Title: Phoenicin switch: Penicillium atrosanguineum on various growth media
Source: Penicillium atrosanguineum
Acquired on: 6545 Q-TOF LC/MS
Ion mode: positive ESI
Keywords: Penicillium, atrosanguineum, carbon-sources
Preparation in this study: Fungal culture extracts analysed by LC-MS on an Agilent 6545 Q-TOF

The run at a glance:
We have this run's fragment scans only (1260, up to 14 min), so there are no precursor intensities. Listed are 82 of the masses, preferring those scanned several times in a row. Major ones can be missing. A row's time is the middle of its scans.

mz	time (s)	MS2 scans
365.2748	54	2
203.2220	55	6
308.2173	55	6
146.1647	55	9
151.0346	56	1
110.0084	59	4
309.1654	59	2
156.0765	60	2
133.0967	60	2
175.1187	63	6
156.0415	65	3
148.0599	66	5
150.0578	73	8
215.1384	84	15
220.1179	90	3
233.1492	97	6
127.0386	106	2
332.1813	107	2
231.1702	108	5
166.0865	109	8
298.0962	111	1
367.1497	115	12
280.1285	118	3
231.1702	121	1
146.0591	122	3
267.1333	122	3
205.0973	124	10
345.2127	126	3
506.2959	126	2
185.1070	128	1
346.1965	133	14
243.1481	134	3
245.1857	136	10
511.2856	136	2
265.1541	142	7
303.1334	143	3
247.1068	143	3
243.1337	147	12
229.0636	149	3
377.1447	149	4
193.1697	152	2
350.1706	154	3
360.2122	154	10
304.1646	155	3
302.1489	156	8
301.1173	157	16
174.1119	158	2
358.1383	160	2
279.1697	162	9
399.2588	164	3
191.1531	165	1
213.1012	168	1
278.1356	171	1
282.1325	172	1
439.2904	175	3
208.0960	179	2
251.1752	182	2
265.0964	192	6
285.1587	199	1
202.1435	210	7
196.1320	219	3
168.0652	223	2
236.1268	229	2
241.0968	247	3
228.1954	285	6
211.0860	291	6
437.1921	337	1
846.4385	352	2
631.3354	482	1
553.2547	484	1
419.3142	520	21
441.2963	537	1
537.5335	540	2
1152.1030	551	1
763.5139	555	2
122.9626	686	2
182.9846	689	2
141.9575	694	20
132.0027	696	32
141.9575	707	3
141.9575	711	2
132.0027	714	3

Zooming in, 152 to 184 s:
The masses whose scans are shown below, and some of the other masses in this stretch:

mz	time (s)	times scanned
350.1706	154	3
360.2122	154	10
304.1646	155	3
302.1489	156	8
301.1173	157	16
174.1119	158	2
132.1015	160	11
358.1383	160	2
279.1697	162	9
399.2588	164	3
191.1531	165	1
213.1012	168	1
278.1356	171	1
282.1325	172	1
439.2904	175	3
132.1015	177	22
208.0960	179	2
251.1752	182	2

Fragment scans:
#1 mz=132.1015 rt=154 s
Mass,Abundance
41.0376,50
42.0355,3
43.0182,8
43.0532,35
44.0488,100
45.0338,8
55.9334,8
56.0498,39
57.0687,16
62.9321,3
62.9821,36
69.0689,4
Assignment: [M+H]+ of C6H13NO2; a weak lead is Leucine, CC(C)CC(N)C(=O)O or something close to it. Confidence 0.63. Likely class: Carboxylic acids and derivatives.
Peak formulas, by exact mass:
- 41.0376 = C3H5+
- 43.0182 = C2H3O+
- 43.0532 = C3H7+
- 44.0488 = C2H6N+
- 45.0338 = C2H5O+
- 56.0498 = C3H6N+
- 69.0689 = C5H9+

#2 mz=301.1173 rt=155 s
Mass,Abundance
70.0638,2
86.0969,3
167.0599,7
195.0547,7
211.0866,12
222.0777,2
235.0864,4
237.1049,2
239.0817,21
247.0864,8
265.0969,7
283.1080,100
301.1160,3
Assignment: Tentatively 3,4,5-trihydroxy-1-(9H-pyrido[3,4-b]indol-1-yl)pentan-1-one, O=C(CC(O)C(O)CO)c1nccc2c1[nH]c1ccccc12 (C16H16N2O4, [M+H]+). Confidence 0.62. Likely class: Harmala alkaloids.
Peak formulas, by exact mass:
- 167.0599 = C11H7N2+
- 195.0547 = C12H7N2O+
- 211.0866 = C13H11N2O+
- 239.0817 = C14H11N2O2+
- 247.0864 = C16H11N2O+
- 265.0969 = C16H13N2O2+
- 283.1080 = C16H15N2O3+
- 301.1160 = precursor
Candidates for C16H16N2O4 [M+H]+, with the chance of each:
- 3,4,5-trihydroxy-1-(9H-pyrido[3,4-b]indol-1-yl)pentan-1-one, O=C(CC(O)C(O)CO)c1nccc2c1[nH]c1ccccc12 (0.62)
- 3,4,5-trihydroxy-2-(9H-pyrido[3,4-b]indol-1-yl)pentanal, O=CC(c1nccc2c1[nH]c1ccccc12)C(O)C(O)CO (0.03)
- none of these (0.35)

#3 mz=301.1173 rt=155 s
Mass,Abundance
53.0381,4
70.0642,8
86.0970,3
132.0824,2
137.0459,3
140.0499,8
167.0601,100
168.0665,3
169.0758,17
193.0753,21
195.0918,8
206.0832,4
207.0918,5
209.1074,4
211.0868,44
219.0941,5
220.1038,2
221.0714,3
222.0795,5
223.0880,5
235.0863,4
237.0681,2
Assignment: Tentatively 3,4,5-trihydroxy-1-(9H-pyrido[3,4-b]indol-1-yl)pentan-1-one, O=C(CC(O)C(O)CO)c1nccc2c1[nH]c1ccccc12 (C16H16N2O4, [M+H]+). Confidence 0.51. Likely class: Harmala alkaloids.
Peak formulas, by exact mass:
- 70.0642 = C4H8N+
- 140.0499 = C10H6N+
- 167.0601 = C11H7N2+
- 169.0758 = C11H9N2+
- 193.0753 = C13H9N2+
- 195.0918 = C13H11N2+
- 207.0918 = C14H11N2+
- 211.0868 = C13H11N2O+
- 235.0863 = C15H11N2O+
Candidates for C16H16N2O4 [M+H]+, with the chance of each:
- 3,4,5-trihydroxy-1-(9H-pyrido[3,4-b]indol-1-yl)pentan-1-one, O=C(CC(O)C(O)CO)c1nccc2c1[nH]c1ccccc12 (0.51)
- none of these (0.49)

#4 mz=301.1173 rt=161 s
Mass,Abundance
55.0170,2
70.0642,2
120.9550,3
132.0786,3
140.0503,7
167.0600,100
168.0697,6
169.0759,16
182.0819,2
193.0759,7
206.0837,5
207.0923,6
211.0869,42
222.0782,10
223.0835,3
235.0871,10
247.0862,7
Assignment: Tentatively 3,4,5-trihydroxy-1-(9H-pyrido[3,4-b]indol-1-yl)pentan-1-one, O=C(CC(O)C(O)CO)c1nccc2c1[nH]c1ccccc12 (C16H16N2O4, [M+H]+). Confidence 0.51. Likely class: Harmala alkaloids.
Peak formulas, by exact mass:
- 140.0503 = C10H6N+
- 167.0600 = C11H7N2+
- 169.0759 = C11H9N2+
- 193.0759 = C13H9N2+
- 207.0923 = C14H11N2+
- 211.0869 = C13H11N2O+
- 235.0871 = C15H11N2O+
- 247.0862 = C16H11N2O+
Candidates for C16H16N2O4 [M+H]+, with the chance of each:
- 3,4,5-trihydroxy-1-(9H-pyrido[3,4-b]indol-1-yl)pentan-1-one, O=C(CC(O)C(O)CO)c1nccc2c1[nH]c1ccccc12 (0.51)
- none of these (0.49)

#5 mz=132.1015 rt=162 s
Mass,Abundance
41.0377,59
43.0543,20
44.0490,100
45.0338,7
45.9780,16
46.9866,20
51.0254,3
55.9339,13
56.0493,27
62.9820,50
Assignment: [M+H]+ of C6H13NO2; a weak lead is Leucine, CC(C)CC(N)C(=O)O or something close to it. Confidence 0.64. Likely class: Carboxylic acids and derivatives.
Peak formulas, by exact mass:
- 41.0377 = C3H5+
- 43.0543 = C3H7+
- 44.0490 = C2H6N+
- 45.0338 = C2H5O+
- 56.0493 = C3H6N+

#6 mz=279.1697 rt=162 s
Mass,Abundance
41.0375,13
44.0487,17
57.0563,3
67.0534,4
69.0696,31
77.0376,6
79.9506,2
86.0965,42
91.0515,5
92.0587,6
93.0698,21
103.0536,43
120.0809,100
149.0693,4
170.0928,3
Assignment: [M+H]+ of C15H22N2O3; a weak lead is 2-[[(2S)-2-amino-3-phenylpropanoyl]amino]hexanoic acid, CCCCC(NC(=O)C(N)Cc1ccccc1)C(=O)O or something close to it. Confidence 0.52. Likely class: Carboxylic acids and derivatives.
Peak formulas, by exact mass:
- 44.0487 = C2H6N+
- 69.0696 = C5H9+
- 77.0376 = C6H5+
- 86.0965 = C5H12N+
- 93.0698 = C7H9+
- 103.0536 = C8H7+
- 120.0809 = C8H10N+

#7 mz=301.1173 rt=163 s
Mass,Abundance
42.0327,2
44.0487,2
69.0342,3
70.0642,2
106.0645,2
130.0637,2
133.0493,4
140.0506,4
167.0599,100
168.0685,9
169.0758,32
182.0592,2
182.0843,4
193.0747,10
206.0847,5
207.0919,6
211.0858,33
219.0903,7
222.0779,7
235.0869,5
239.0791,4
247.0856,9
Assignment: Tentatively 3,4,5-trihydroxy-1-(9H-pyrido[3,4-b]indol-1-yl)pentan-1-one, O=C(CC(O)C(O)CO)c1nccc2c1[nH]c1ccccc12 (C16H16N2O4, [M+H]+). Confidence 0.50. Likely class: Harmala alkaloids.
Peak formulas, by exact mass:
- 133.0493 = C5H9O4+
- 167.0599 = C11H7N2+
- 169.0758 = C11H9N2+
- 193.0747 = C13H9N2+
- 207.0919 = C14H11N2+
- 211.0858 = C13H11N2O+
- 219.0903 = C15H11N2+
- 235.0869 = C15H11N2O+
- 247.0856 = C16H11N2O+
Candidates for C16H16N2O4 [M+H]+, with the chance of each:
- 3,4,5-trihydroxy-1-(9H-pyrido[3,4-b]indol-1-yl)pentan-1-one, O=C(CC(O)C(O)CO)c1nccc2c1[nH]c1ccccc12 (0.50)
- none of these (0.50)

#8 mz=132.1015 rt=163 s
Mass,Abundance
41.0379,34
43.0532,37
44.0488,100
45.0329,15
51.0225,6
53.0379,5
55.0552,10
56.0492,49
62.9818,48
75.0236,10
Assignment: [M+H]+ of C6H13NO2; a weak lead is Leucine, CC(C)CC(N)C(=O)O or something close to it. Confidence 0.63. Likely class: Carboxylic acids and derivatives.
Peak formulas, by exact mass:
- 41.0379 = C3H5+
- 43.0532 = C3H7+
- 44.0488 = C2H6N+
- 45.0329 = C2H5O+
- 51.0225 = C4H3+
- 53.0379 = C4H5+
- 55.0552 = C4H7+
- 56.0492 = C3H6N+

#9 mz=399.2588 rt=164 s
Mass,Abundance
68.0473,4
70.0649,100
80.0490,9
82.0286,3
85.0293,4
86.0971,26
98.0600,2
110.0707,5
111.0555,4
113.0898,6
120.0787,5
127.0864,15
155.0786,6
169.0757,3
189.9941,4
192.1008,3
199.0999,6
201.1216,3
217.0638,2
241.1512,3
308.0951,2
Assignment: C19H35N4O5+; most likely C19H34N4O5 as [M+H]+. No structure assigned. Confidence 0.76.
Peak formulas, by exact mass:
- 70.0649 = C4H8N+
- 80.0490 = C5H6N+
- 86.0971 = C5H12N+
- 110.0707 = C5H8N3+
- 127.0864 = C6H11N2O+

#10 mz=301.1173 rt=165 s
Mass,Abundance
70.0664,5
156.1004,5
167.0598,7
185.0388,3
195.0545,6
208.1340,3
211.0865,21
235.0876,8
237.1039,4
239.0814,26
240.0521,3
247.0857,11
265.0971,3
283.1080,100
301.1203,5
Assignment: Tentatively 3,4,5-trihydroxy-1-(9H-pyrido[3,4-b]indol-1-yl)pentan-1-one, O=C(CC(O)C(O)CO)c1nccc2c1[nH]c1ccccc12 (C16H16N2O4, [M+H]+). Confidence 0.62. Likely class: Harmala alkaloids.
Peak formulas, by exact mass:
- 167.0598 = C11H7N2+
- 195.0545 = C12H7N2O+
- 211.0865 = C13H11N2O+
- 235.0876 = C15H11N2O+
- 239.0814 = C14H11N2O2+
- 247.0857 = C16H11N2O+
- 283.1080 = C16H15N2O3+
- 301.1203 = precursor
Candidates for C16H16N2O4 [M+H]+, with the chance of each:
- 3,4,5-trihydroxy-1-(9H-pyrido[3,4-b]indol-1-yl)pentan-1-one, O=C(CC(O)C(O)CO)c1nccc2c1[nH]c1ccccc12 (0.62)
- 3,4,5-trihydroxy-2-(9H-pyrido[3,4-b]indol-1-yl)pentanal, O=CC(c1nccc2c1[nH]c1ccccc12)C(O)C(O)CO (0.03)
- none of these (0.35)

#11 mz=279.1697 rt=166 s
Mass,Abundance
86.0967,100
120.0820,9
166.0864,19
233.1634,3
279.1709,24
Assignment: [M+H]+ of C15H22N2O3; a weak lead is H-Leu-Phe-OH, CC(C)CC(N)C(=O)NC(Cc1ccccc1)C(=O)O or something close to it. Confidence 0.52. Likely class: Carboxylic acids and derivatives.
Peak formulas, by exact mass:
- 86.0967 = C5H12N+
- 166.0864 = C9H12NO2+
- 279.1709 = precursor

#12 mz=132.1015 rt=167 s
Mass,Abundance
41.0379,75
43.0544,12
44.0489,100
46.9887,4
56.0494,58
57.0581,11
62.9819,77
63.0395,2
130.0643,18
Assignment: [M+H]+ of C6H13NO2; a weak lead is Leucine, CC(C)CC(N)C(=O)O or something close to it. Confidence 0.64. Likely class: Carboxylic acids and derivatives.
Peak formulas, by exact mass:
- 41.0379 = C3H5+
- 43.0544 = C3H7+
- 44.0489 = C2H6N+
- 56.0494 = C3H6N+

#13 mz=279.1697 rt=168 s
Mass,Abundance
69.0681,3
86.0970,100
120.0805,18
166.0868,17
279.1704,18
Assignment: [M+H]+ of C15H22N2O3; a weak lead is H-Leu-Phe-OH, CC(C)CC(N)C(=O)NC(Cc1ccccc1)C(=O)O or something close to it. Confidence 0.53. Likely class: Carboxylic acids and derivatives.
Peak formulas, by exact mass:
- 86.0970 = C5H12N+
- 120.0805 = C8H10N+
- 166.0868 = C9H12NO2+
- 279.1704 = precursor

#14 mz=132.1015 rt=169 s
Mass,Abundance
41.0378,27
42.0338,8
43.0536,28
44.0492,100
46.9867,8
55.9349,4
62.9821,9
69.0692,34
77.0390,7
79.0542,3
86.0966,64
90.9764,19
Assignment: [M+H]+ of C6H13NO2; a weak lead is Leucine, CC(C)CC(N)C(=O)O or something close to it. Confidence 0.54. Likely class: Carboxylic acids and derivatives.
Peak formulas, by exact mass:
- 41.0378 = C3H5+
- 42.0338 = C2H4N+
- 43.0536 = C3H7+
- 44.0492 = C2H6N+
- 69.0692 = C5H9+
- 86.0966 = C5H12N+

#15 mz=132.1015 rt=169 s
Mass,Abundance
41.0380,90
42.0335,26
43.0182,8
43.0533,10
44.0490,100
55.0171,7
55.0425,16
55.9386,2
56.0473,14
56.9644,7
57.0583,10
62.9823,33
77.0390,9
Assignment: [M+H]+ of C6H13NO2; a weak lead is Leucine, CC(C)CC(N)C(=O)O or something close to it. Confidence 0.62. Likely class: Carboxylic acids and derivatives.
Peak formulas, by exact mass:
- 41.0380 = C3H5+
- 42.0335 = C2H4N+
- 43.0182 = C2H3O+
- 43.0533 = C3H7+
- 44.0490 = C2H6N+
- 55.0171 = C3H3O+

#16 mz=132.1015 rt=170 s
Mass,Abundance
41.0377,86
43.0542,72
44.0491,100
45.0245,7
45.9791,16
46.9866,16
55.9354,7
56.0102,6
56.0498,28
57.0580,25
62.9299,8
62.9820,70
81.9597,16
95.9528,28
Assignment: [M+H]+ of C6H13NO2; a weak lead is Leucine, CC(C)CC(N)C(=O)O or something close to it. Confidence 0.64. Likely class: Carboxylic acids and derivatives.
Peak formulas, by exact mass:
- 41.0377 = C3H5+
- 43.0542 = C3H7+
- 44.0491 = C2H6N+
- 56.0498 = C3H6N+

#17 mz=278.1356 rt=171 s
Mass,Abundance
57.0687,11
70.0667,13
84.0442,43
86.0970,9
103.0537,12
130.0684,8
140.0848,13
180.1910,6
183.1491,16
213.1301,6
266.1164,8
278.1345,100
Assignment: By mass alone: 86.0970 C5H12N+, 84.0442 C4H6NO+.

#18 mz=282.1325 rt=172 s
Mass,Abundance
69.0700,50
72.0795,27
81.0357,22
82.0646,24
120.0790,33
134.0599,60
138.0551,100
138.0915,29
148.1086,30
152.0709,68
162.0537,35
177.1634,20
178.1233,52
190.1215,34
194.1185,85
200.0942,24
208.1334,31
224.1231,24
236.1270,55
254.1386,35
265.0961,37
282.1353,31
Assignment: C14H20NO5+; most likely C14H19NO5 as [M+H]+. No structure assigned. Confidence 0.82.
Peak formulas, by exact mass:
- 69.0700 = C5H9+
- 82.0646 = C5H8N+
- 134.0599 = C8H8NO+
- 138.0551 = C7H8NO2+
- 138.0915 = C8H12NO+
- 152.0709 = C8H10NO2+
- 178.1233 = C11H16NO+
- 190.1215 = C12H16NO+
- 194.1185 = C11H16NO2+
- 208.1334 = C12H18NO2+
- 236.1270 = C13H18NO3+
- 254.1386 = C13H20NO4+
- 282.1353 = precursor
Candidates for C14H19NO5 [M+H]+, with the chance of each:
- CCC(C)C(C(=O)O)N1C(=O)C2C3CCC(O3)C2C1=O (0.07)
- CC(C)CC(C(=O)O)N1C(=O)C2C3CCC(O3)C2C1=O (0.06)
- none of these (0.87)

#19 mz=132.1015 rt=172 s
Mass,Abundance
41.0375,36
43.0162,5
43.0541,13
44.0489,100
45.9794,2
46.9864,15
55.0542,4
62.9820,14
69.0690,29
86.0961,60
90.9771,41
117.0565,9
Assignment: [M+H]+ of C6H13NO2; a weak lead is Leucine, CC(C)CC(N)C(=O)O or something close to it. Confidence 0.54. Likely class: Carboxylic acids and derivatives.
Peak formulas, by exact mass:
- 41.0375 = C3H5+
- 43.0541 = C3H7+
- 44.0489 = C2H6N+
- 69.0690 = C5H9+
- 86.0961 = C5H12N+

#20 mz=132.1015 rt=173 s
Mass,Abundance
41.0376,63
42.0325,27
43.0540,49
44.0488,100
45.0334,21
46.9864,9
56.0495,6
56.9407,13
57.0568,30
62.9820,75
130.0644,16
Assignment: [M+H]+ of C6H13NO2; a weak lead is Leucine, CC(C)CC(N)C(=O)O or something close to it. Confidence 0.64. Likely class: Carboxylic acids and derivatives.
Peak formulas, by exact mass:
- 41.0376 = C3H5+
- 43.0540 = C3H7+
- 44.0488 = C2H6N+
- 45.0334 = C2H5O+
- 56.0495 = C3H6N+

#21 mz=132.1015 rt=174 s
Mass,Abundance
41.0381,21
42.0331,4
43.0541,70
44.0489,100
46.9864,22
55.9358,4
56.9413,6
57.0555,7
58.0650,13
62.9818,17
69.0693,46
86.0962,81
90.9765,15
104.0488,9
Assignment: [M+H]+ of C6H13NO2; a weak lead is Leucine, CC(C)CC(N)C(=O)O or something close to it. Confidence 0.54. Likely class: Carboxylic acids and derivatives.
Peak formulas, by exact mass:
- 41.0381 = C3H5+
- 42.0331 = C2H4N+
- 43.0541 = C3H7+
- 44.0489 = C2H6N+
- 58.0650 = C3H8N+
- 69.0693 = C5H9+
- 86.0962 = C5H12N+

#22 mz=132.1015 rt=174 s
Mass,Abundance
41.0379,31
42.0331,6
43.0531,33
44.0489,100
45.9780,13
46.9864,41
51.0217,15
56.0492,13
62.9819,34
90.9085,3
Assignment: [M+H]+ of C6H13NO2; a weak lead is Leucine, CC(C)CC(N)C(=O)O or something close to it. Confidence 0.64. Likely class: Carboxylic acids and derivatives.
Peak formulas, by exact mass:
- 41.0379 = C3H5+
- 42.0331 = C2H4N+
- 44.0489 = C2H6N+
- 56.0492 = C3H6N+

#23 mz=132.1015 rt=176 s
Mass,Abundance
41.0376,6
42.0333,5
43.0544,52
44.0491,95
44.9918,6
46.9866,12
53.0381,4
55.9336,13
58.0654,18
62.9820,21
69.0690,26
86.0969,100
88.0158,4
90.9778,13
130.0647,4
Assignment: [M+H]+ of C6H13NO2; a weak lead is Leucine, CC(C)CC(N)C(=O)O or something close to it. Confidence 0.54. Likely class: Carboxylic acids and derivatives.
Peak formulas, by exact mass:
- 41.0376 = C3H5+
- 42.0333 = C2H4N+
- 43.0544 = C3H7+
- 44.0491 = C2H6N+
- 58.0654 = C3H8N+
- 69.0690 = C5H9+
- 86.0969 = C5H12N+

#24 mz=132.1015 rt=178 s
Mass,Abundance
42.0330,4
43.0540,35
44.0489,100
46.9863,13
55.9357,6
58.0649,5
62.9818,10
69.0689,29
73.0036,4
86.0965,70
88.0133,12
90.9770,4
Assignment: [M+H]+ of C6H13NO2; a weak lead is Leucine, CC(C)CC(N)C(=O)O or something close to it. Confidence 0.54. Likely class: Carboxylic acids and derivatives.
Peak formulas, by exact mass:
- 43.0540 = C3H7+
- 44.0489 = C2H6N+
- 58.0649 = C3H8N+
- 69.0689 = C5H9+
- 86.0965 = C5H12N+

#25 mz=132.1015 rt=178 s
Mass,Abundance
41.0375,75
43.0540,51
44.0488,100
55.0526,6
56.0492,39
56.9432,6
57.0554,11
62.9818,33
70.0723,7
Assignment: [M+H]+ of C6H13NO2; a weak lead is Leucine, CC(C)CC(N)C(=O)O or something close to it. Confidence 0.64. Likely class: Carboxylic acids and derivatives.
Peak formulas, by exact mass:
- 41.0375 = C3H5+
- 43.0540 = C3H7+
- 44.0488 = C2H6N+
- 56.0492 = C3H6N+

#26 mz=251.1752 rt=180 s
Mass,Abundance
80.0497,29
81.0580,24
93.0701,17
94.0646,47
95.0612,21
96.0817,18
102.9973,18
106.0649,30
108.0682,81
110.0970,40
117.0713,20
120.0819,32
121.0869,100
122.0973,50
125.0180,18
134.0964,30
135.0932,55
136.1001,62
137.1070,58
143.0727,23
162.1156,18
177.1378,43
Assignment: C14H23N2O2+; most likely C14H22N2O2 as [M+H]+. No structure assigned. Confidence 0.75.
Peak formulas, by exact mass:
- 80.0497 = C5H6N+
- 93.0701 = C7H9+
- 94.0646 = C6H8N+
- 95.0612 = C5H7N2+
- 96.0817 = C6H10N+
- 106.0649 = C7H8N+
- 108.0682 = C6H8N2+•
- 110.0970 = C7H12N+
- 122.0973 = C8H12N+
- 134.0964 = C9H12N+
- 136.1001 = C8H12N2+•
- 137.1070 = C8H13N2+
- 162.1156 = C10H14N2+•
- 177.1378 = C11H17N2+

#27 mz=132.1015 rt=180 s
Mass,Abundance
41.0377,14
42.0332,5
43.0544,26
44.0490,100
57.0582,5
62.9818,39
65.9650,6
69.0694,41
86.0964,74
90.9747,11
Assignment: [M+H]+ of C6H13NO2; a weak lead is Leucine, CC(C)CC(N)C(=O)O or something close to it. Confidence 0.54. Likely class: Carboxylic acids and derivatives.
Peak formulas, by exact mass:
- 41.0377 = C3H5+
- 42.0332 = C2H4N+
- 43.0544 = C3H7+
- 44.0490 = C2H6N+
- 69.0694 = C5H9+
- 86.0964 = C5H12N+

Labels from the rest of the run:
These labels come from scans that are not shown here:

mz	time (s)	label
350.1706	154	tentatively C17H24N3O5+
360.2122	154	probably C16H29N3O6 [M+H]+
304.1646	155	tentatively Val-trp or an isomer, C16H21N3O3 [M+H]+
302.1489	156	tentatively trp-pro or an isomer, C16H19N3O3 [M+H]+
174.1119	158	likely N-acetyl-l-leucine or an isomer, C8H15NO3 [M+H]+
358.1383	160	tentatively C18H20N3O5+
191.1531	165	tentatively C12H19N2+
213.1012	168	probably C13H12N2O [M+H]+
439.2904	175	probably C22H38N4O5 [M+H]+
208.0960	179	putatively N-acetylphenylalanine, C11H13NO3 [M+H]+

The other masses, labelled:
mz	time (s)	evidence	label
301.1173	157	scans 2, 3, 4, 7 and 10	tentatively 3,4,5-trihydroxy-1-(9H-pyrido[3,4-b]indol-1-yl)pentan-1-one, C16H16N2O4 [M+H]+
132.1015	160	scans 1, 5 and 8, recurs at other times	tentatively Leucine or an isomer, C6H13NO2 [M+H]+ (perhaps background, or a peak's tail)
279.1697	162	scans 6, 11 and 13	tentatively 2-[[(2S)-2-amino-3-phenylpropanoyl]amino]hexanoic acid or an isomer, C15H22N2O3 [M+H]+
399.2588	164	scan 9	probably C19H34N4O5 [M+H]+
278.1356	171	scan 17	unknown
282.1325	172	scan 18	probably C14H19NO5 [M+H]+
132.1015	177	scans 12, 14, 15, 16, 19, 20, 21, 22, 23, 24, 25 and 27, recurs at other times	tentatively Leucine or an isomer, C6H13NO2 [M+H]+ (perhaps background, or a peak's tail)
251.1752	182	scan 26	probably C14H22N2O2 [M+H]+